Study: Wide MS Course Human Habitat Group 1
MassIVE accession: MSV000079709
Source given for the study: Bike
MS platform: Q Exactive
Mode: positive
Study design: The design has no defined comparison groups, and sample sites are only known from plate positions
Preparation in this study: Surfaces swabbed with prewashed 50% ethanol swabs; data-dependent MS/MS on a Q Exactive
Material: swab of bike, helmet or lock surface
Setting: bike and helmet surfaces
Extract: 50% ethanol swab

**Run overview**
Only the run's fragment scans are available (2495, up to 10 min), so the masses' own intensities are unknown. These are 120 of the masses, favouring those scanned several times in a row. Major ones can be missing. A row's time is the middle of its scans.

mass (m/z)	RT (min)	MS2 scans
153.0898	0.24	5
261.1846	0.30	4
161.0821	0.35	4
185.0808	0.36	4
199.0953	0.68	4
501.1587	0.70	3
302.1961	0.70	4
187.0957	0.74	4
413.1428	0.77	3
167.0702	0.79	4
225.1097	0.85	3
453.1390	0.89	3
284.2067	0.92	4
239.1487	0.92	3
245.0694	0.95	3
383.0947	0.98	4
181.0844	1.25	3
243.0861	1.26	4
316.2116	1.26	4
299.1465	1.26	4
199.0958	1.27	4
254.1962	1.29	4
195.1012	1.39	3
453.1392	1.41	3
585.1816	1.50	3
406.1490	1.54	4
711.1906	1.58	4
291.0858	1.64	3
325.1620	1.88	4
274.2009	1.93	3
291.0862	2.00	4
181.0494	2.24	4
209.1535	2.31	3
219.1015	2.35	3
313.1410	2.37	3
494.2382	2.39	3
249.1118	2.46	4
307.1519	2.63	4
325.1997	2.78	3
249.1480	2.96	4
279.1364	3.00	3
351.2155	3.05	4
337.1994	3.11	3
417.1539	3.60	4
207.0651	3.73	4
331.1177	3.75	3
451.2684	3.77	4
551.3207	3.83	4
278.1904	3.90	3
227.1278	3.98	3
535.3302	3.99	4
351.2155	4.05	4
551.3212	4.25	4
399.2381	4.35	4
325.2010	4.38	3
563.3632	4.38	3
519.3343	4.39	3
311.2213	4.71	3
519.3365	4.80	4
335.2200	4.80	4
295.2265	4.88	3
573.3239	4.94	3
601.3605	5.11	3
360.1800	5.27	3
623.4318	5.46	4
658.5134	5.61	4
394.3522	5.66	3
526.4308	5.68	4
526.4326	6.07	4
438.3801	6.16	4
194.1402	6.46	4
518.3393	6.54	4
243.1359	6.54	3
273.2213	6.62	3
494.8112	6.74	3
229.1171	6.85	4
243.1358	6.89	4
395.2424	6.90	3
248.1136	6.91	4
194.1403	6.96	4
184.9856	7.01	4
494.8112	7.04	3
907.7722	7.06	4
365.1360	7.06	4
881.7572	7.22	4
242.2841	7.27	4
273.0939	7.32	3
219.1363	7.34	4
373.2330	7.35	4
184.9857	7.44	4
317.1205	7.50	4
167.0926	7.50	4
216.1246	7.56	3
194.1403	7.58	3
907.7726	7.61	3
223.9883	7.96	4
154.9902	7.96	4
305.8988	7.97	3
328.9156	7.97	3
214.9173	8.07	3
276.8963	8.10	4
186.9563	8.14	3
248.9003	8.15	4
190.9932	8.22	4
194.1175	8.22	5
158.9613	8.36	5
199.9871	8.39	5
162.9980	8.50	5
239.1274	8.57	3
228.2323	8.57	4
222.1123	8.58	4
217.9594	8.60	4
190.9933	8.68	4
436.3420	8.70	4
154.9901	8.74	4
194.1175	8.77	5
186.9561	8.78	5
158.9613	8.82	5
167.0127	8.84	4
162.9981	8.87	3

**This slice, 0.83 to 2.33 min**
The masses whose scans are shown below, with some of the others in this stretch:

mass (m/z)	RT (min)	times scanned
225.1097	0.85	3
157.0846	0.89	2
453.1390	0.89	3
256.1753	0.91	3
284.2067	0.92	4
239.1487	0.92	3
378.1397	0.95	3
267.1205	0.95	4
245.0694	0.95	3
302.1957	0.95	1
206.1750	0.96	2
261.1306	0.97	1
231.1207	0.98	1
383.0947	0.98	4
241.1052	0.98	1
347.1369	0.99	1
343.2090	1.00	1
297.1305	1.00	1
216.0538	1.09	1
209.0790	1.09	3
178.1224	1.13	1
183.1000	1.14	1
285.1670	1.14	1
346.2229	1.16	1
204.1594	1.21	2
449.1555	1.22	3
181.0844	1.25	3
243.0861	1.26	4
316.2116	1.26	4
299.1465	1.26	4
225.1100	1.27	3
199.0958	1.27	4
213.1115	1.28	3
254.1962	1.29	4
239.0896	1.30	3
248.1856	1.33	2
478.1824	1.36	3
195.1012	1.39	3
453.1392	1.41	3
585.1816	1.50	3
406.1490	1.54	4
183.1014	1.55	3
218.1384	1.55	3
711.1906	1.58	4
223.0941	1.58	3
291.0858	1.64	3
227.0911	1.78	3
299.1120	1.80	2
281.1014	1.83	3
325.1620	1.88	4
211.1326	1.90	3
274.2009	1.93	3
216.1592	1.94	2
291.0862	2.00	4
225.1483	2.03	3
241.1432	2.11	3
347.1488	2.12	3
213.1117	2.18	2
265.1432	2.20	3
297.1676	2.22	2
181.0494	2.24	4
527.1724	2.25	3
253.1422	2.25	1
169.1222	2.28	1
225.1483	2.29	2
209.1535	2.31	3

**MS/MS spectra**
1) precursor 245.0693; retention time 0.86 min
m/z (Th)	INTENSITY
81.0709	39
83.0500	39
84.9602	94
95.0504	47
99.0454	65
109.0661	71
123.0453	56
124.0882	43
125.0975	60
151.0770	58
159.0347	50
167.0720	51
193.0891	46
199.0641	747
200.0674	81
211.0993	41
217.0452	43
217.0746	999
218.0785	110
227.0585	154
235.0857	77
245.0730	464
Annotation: Reads as metal adduct ion. A better scan would help confirm this.

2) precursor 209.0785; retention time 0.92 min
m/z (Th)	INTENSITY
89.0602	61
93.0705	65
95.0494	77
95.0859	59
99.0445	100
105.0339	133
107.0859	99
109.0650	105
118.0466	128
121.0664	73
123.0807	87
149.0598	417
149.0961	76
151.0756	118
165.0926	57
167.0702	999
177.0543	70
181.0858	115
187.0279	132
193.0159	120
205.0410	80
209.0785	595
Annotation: C9H14NaO4+; most likely C9H14O4 as [M+Na]+. No structure assigned. This ion alone may not settle the call.
Annotated peaks: 89.0602 C4H9O2+ | 93.0705 C7H9+ | 95.0494 C6H7O+ | 95.0859 C7H11+ | 99.0445 C5H7O2+ | 105.0339 C7H5O+ | 107.0859 C8H11+ | 109.0650 C7H9O+ | 149.0598 C9H9O2+ | 151.0756 C9H11O2+ | 167.0702 C9H11O3+ | 209.0785 C9H14NaO4+ (precursor)

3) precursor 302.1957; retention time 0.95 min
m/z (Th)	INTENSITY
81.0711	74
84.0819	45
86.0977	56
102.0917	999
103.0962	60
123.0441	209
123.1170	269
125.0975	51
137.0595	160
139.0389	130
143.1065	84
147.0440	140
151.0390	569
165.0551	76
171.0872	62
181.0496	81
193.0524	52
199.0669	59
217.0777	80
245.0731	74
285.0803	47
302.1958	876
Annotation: Tentatively CC1(C)CC(OC(=O)CCC(=O)O)CC(C)(C)N1CCO (C15H27NO5, [M+H]+).
Possible structures for C15H27NO5 [M+H]+ (probability): 69% CC1(C)CC(OC(=O)CCC(=O)O)CC(C)(C)N1CCO | 31% not listed
Annotated peaks: 84.0819 C5H10N+ | 102.0917 C5H12NO+ | 123.0441 C7H7O2+ | 123.1170 C9H15+ | 137.0595 C8H9O2+ | 139.0389 C7H7O3+ | 143.1065 C8H15O2+ | 147.0440 C9H7O2+ | 151.0390 C8H7O3+ | 165.0551 C9H9O3+ | 302.1958 C15H28NO5+ (precursor)

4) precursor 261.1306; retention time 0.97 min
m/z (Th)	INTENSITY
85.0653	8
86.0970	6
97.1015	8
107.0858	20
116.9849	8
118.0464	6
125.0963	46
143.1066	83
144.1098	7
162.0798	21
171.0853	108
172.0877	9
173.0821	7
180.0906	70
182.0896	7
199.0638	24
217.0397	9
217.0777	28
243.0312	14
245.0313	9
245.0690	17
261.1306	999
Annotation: Ion formula C10H22NaO6+; adduct and structure open. This ion alone may not settle the call.

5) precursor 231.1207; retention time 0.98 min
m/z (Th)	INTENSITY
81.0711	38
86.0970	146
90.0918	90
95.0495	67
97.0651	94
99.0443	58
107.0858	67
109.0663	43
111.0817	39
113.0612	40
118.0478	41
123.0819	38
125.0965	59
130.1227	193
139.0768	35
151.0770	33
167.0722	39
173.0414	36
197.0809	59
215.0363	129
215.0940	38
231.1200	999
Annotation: Fragments with one fitting formula: 107.0858 C8H11+, 90.0918 C4H12NO+, 86.0970 C5H12N+.

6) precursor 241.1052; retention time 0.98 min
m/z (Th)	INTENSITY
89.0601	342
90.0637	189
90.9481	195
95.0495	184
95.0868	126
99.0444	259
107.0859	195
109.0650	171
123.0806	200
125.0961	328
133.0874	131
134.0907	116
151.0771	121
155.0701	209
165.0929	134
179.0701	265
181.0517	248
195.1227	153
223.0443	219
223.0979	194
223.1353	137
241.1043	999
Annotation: Tentative composition C10H18NaO5+. A better scan would help confirm this.

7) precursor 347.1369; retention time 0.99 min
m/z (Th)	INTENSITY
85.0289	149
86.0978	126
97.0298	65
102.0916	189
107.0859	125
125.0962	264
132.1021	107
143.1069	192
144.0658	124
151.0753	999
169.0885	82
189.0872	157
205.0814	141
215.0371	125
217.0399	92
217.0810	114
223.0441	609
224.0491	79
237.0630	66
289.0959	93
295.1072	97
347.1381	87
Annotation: Fragments with one fitting formula: 144.0658 C6H10NO3+, 143.1069 C8H15O2+, 132.1021 C6H14NO2+, 107.0859 C8H11+, 102.0916 C5H12NO+, 85.0289 C4H5O2+.

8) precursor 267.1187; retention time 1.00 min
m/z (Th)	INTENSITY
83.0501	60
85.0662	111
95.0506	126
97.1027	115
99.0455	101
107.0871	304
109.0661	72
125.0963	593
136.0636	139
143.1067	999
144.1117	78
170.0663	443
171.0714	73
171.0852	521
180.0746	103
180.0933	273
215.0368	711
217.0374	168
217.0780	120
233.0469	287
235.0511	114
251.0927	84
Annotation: Fragments with one fitting formula: 143.1067 C8H15O2+.

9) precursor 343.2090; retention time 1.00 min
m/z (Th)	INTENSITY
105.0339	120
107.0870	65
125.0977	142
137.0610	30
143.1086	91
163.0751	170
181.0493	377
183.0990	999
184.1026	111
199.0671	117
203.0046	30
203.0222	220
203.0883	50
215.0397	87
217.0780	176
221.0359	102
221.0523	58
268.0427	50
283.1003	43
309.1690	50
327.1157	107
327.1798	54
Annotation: Tentative composition C16H32NaO6+.

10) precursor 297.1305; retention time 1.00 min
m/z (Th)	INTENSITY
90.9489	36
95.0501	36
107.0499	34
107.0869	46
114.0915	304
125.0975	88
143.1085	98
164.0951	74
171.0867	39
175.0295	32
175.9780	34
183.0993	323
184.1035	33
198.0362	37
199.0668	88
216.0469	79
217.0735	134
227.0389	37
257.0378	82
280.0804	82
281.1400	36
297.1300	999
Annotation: Fragments with one fitting formula: 114.0915 C6H12NO+, 107.0499 C7H7O+.

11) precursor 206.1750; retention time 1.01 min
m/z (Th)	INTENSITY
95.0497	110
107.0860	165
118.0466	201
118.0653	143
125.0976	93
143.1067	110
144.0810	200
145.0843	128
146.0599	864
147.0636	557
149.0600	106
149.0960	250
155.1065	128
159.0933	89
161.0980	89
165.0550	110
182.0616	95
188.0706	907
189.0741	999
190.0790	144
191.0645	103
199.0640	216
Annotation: Tentative composition C10H24NO3+. Some main peaks are unassigned, so the spectrum may be mixed.

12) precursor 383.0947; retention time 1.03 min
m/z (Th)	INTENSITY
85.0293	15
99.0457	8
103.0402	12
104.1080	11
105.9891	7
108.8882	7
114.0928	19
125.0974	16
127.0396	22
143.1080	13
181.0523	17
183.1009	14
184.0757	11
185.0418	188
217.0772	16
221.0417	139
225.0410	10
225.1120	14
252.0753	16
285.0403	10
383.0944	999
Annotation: Likely Benzoic acid + 1O, 2MeO, O-Hex, COc1cc(C(=O)OC2OC(CO)C(O)C(O)C2O)cc(OC)c1O or a close isomer (C15H20O10, [M+Na]+). Likely class: Tannins.
Possible structures for C15H20O10 [M+Na]+ (probability): 13% Benzoic acid + 1O, 2MeO, O-Hex, COc1cc(C(=O)OC2OC(CO)C(O)C(O)C2O)cc(OC)c1O | 4% Glucosyringic acid, COc1cc(C(=O)O)cc(OC)c1OC1OC(CO)C(O)C(O)C1O | 83% not listed
Annotated peaks: 85.0293 C4H5O2+ | 127.0396 C6H7O3+ | 183.1009 C10H15O3+ | 185.0418 C6H10NaO5+ | 221.0417 C9H10NaO5+ | 225.1120 C12H17O4+ | 383.0944 C15H20NaO10+ (precursor)

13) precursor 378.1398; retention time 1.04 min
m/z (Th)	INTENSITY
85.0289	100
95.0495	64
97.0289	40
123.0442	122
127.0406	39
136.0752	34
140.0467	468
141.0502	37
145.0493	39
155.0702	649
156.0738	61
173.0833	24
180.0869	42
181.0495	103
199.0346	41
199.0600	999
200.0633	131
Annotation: Comes out with scan 12, and together they fit one molecule, C15H20O10, as [M+Na]+ there and [M+NH4]+ here. Without that clue: [M+NH4]+ of C15H20O10: Glucosyringic acid, COc1cc(C(=O)O)cc(OC)c1OC1OC(CO)C(O)C(O)C1O, or an isomer much like it. Likely class: Tannins.
Possible structures for C15H20O10 [M+NH4]+ (probability): 40% Glucosyringic acid, COc1cc(C(=O)O)cc(OC)c1OC1OC(CO)C(O)C(O)C1O | 12% Benzoic acid + 1O, 2MeO, O-Hex, COc1cc(C(=O)OC2OC(CO)C(O)C(O)C2O)cc(OC)c1O | 48% not listed
Annotated peaks: 85.0289 C4H5O2+ | 95.0495 C6H7O+ | 97.0289 C5H5O2+ | 123.0442 C7H7O2+ | 140.0467 C7H8O3+• | 155.0702 C8H11O3+ | 180.0869 C6H14NO5+ | 181.0495 C9H9O4+ | 199.0600 C9H11O5+

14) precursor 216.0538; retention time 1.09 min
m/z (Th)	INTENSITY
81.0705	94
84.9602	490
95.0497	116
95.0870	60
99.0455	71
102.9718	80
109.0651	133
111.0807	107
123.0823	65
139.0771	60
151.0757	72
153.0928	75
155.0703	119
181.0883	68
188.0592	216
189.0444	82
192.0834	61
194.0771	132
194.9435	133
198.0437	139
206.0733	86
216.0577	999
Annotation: Neutral losses: H2O to 198.0437, HCN to 189.0444, CO to 188.0592. Fragments with one fitting formula: 155.0703 C8H11O3+, 151.0757 C9H11O2+, 111.0807 C7H11O+, 109.0651 C7H9O+, 95.0497 C6H7O+, 81.0705 C6H9+.

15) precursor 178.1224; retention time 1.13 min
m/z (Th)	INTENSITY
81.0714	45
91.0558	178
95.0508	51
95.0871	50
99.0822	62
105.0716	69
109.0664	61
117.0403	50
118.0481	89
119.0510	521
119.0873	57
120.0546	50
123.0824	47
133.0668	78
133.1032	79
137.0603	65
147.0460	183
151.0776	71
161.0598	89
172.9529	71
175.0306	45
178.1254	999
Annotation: No annotation.

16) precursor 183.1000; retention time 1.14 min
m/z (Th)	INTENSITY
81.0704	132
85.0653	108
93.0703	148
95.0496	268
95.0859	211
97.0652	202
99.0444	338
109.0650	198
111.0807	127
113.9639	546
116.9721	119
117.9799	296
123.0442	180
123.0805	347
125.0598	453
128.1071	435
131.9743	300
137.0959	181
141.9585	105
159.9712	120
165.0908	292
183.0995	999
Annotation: Neutral losses: H2O to 165.0908, CH2O2 to 137.0959. Fragments with one fitting formula: 137.0959 C9H13O+, 125.0598 C7H9O2+, 123.0442 C7H7O2+, 111.0807 C7H11O+, 109.0650 C7H9O+, 99.0444 C5H7O2+, 97.0652 C6H9O+, 95.0859 C7H11+, 95.0496 C6H7O+, 93.0703 C7H9+, 85.0653 C5H9O+.

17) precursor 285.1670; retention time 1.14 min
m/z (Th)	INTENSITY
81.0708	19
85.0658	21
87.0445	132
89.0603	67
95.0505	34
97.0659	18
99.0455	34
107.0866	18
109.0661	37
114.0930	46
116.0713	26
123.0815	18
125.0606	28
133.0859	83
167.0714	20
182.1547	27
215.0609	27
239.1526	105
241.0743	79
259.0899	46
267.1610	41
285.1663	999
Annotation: Fragments with one fitting formula: 89.0603 C4H9O2+, 87.0445 C4H7O2+.

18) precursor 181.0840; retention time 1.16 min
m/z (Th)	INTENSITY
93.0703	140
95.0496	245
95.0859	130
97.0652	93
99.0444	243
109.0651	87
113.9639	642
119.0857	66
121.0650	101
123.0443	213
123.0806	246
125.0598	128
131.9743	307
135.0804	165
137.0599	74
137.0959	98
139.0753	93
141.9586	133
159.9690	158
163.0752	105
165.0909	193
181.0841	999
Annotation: Tentative composition C8H14NaO3+. This spectrum alone may not be enough to confirm it.

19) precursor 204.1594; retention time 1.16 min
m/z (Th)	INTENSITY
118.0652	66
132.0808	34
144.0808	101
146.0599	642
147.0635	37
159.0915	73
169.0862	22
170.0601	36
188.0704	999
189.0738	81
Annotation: Tentative composition C10H22NO3+. A better scan would help confirm this. Some main peaks are unassigned, so the spectrum may be mixed.

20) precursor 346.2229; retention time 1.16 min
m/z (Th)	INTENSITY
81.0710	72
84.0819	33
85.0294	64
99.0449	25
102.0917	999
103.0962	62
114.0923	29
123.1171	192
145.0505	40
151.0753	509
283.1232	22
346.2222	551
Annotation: C17H32NO6+; most likely C17H31NO6 as [M+H]+. No structure assigned. A better scan would help confirm this.
Possible structures for C17H31NO6 [M+H]+ (probability): 13% CC1(C)CC(OC(=O)CCC(=O)OCCO)CC(C)(C)N1CCO (in silico) | 4% CC1(C)CC(OCCOC(=O)CCC(=O)O)CC(C)(C)N1CCO (in silico) | 83% not listed
Annotated peaks: 85.0294 C4H5O2+ | 102.0917 C5H12NO+ | 123.1171 C9H15+ | 145.0505 C6H9O4+ | 151.0753 C9H11O2+ | 346.2222 C17H32NO6+ (precursor)

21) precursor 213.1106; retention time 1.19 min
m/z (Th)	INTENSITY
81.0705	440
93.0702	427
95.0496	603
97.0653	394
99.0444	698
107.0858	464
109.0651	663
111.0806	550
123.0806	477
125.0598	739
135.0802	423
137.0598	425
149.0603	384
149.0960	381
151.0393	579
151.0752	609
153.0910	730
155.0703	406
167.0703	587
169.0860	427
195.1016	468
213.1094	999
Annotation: Tentative composition C9H18NaO4+. This spectrum alone may not be enough to confirm it.

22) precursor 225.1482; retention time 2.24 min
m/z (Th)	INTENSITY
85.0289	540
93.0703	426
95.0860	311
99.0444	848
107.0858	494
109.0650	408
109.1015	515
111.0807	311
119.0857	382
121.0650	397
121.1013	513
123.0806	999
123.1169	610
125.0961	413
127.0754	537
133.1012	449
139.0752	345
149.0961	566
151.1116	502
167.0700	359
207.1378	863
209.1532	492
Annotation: Ion formula C13H21O3+; adduct and structure open.
Annotated peaks: 85.0289 C4H5O2+ | 93.0703 C7H9+ | 95.0860 C7H11+ | 99.0444 C5H7O2+ | 107.0858 C8H11+ | 109.0650 C7H9O+ | 109.1015 C8H13+ | 111.0807 C7H11O+ | 119.0857 C9H11+ | 121.0650 C8H9O+ | 123.1169 C9H15+ | 127.0754 C7H11O2+ (loss of C6H10O) | 139.0752 C8H11O2+ (loss of C5H10O) | 151.1116 C10H15O+ (loss of C3H6O2) | 167.0700 C9H11O3+ (loss of C4H10) | 207.1378 C13H19O2+ (loss of H2O)

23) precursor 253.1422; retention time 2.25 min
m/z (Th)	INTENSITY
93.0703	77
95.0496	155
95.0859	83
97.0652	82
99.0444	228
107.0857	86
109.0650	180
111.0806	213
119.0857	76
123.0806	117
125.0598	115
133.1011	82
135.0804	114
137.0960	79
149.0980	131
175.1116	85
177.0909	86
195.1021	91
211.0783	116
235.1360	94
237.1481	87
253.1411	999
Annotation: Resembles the [M+H-H2O]+ spectrum of artemisinin (CC1CCC2C(C)C(=O)OC3OC4(C)CCC1C32OO4, m/z 265.1434); the precursor differs by -C. That gives C14H21O4+. The formula is firmer than the structure.
Annotated peaks: 93.0703 C7H9+ | 95.0496 C6H7O+ | 95.0859 C7H11+ | 97.0652 C6H9O+ | 99.0444 C5H7O2+ | 107.0857 C8H11+ | 109.0650 C7H9O+ | 111.0806 C7H11O+ | 119.0857 C9H11+ | 125.0598 C7H9O2+ | 137.0960 C9H13O+ | 175.1116 C12H15O+ (loss of C2H6O3) | 177.0909 C11H13O2+ (loss of C3H8O2) | 195.1021 C11H15O3+ (loss of C3H6O) | 253.1411 C14H21O4+ (precursor)

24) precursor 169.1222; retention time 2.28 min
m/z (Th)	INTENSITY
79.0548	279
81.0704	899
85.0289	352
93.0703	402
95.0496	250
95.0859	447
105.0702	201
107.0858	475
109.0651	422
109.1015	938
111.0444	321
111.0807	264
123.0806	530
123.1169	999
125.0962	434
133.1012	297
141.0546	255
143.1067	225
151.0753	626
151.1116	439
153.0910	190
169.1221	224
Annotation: Ion formula C10H17O2+; adduct and structure open.
Annotated peaks: 79.0548 C6H7+ (loss of C4H10O2) | 81.0704 C6H9+ (loss of C4H8O2) | 85.0289 C4H5O2+ (loss of C6H12) | 93.0703 C7H9+ (loss of C3H8O2) | 95.0496 C6H7O+ (loss of C4H10O) | 95.0859 C7H11+ (loss of C3H6O2) | 105.0702 C8H9+ | 107.0858 C8H11+ (loss of C2H6O2) | 109.0651 C7H9O+ (loss of C3H8O) | 109.1015 C8H13+ (loss of C2H4O2) | 111.0444 C6H7O2+ (loss of C4H10) | 111.0807 C7H11O+ (loss of C3H6O) | 123.1169 C9H15+ (loss of CH2O2) | 143.1067 C8H15O2+ (loss of C2H2) | 151.1116 C10H15O+ (loss of H2O) | 169.1221 C10H17O2+ (precursor)

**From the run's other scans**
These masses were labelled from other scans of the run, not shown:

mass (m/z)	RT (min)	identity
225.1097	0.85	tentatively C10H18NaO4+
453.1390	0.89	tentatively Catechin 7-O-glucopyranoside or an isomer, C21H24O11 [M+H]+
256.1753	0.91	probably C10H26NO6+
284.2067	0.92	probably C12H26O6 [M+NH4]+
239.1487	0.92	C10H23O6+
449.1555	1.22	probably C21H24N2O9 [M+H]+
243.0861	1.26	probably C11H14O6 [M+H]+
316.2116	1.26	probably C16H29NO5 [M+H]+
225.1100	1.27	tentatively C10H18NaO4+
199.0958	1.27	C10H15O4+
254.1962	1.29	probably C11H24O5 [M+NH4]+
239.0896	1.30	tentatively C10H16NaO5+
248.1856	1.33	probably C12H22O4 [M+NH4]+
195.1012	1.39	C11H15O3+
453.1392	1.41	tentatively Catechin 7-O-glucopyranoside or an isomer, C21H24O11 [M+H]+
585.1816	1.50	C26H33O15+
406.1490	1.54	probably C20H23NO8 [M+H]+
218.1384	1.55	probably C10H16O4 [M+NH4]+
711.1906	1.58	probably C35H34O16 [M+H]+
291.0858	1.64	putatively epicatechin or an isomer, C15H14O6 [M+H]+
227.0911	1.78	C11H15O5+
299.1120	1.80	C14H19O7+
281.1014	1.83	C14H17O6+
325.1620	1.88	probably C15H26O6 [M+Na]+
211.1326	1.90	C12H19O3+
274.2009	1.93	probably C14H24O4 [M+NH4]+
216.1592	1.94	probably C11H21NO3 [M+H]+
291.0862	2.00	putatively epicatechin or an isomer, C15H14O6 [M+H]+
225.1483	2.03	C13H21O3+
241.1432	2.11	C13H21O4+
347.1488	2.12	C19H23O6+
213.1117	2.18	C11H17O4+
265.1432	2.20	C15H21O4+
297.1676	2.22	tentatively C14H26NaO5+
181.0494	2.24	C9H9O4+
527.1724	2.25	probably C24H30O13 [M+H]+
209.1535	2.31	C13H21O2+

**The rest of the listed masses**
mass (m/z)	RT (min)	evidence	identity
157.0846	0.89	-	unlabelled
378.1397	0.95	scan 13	Glucosyringic acid or an isomer, C15H20O10 [M+NH4]+
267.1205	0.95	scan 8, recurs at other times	unlabelled (perhaps background, or a peak's tail)
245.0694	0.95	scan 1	probably a metal adduct ion
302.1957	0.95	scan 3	tentatively CC1(C)CC(OC(=O)CCC(=O)O)CC(C)(C)N1CCO, C15H27NO5 [M+H]+, usually a lab contaminant
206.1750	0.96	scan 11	tentatively C10H24NO3+ (the spectrum may be mixed)
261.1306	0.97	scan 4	probably C10H22NaO6+
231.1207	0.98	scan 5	unlabelled
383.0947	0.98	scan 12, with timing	likely Benzoic acid + 1O, 2MeO, O-Hex or an isomer, C15H20O10 [M+Na]+, though it may just be [M+Na]+ of the molecule that gives 378.1397 (Glucosyringic acid or an isomer)
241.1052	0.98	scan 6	tentatively C10H18NaO5+
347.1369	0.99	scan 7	unlabelled
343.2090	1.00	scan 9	tentatively C16H32NaO6+
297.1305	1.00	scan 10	unlabelled
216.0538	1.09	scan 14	unlabelled
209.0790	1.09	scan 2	probably C9H14O4 [M+Na]+
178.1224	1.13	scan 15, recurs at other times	unlabelled (perhaps background, or a peak's tail)
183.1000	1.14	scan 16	unlabelled
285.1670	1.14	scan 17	unlabelled
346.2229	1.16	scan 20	probably C17H31NO6 [M+H]+
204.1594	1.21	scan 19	tentatively C10H22NO3+ (the spectrum may be mixed)
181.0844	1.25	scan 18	tentatively C8H14NaO3+
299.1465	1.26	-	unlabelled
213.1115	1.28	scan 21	tentatively C9H18NaO4+
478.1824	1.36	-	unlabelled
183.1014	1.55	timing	probably [M+H-H2O]+ of the molecule that gives 218.1384 (C10H16O4)
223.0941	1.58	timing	probably [M+Na]+ of the molecule that gives 218.1384 (C10H16O4)
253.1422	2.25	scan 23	C14H21O4+
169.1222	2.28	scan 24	C10H17O2+
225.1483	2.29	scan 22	C13H21O3+

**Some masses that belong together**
- At 1.55 min, 3 masses probably come from one molecule, C10H16O4: 218.1384 [M+NH4]+, 223.0941 [M+Na]+ and 183.1014 [M+H-H2O]+.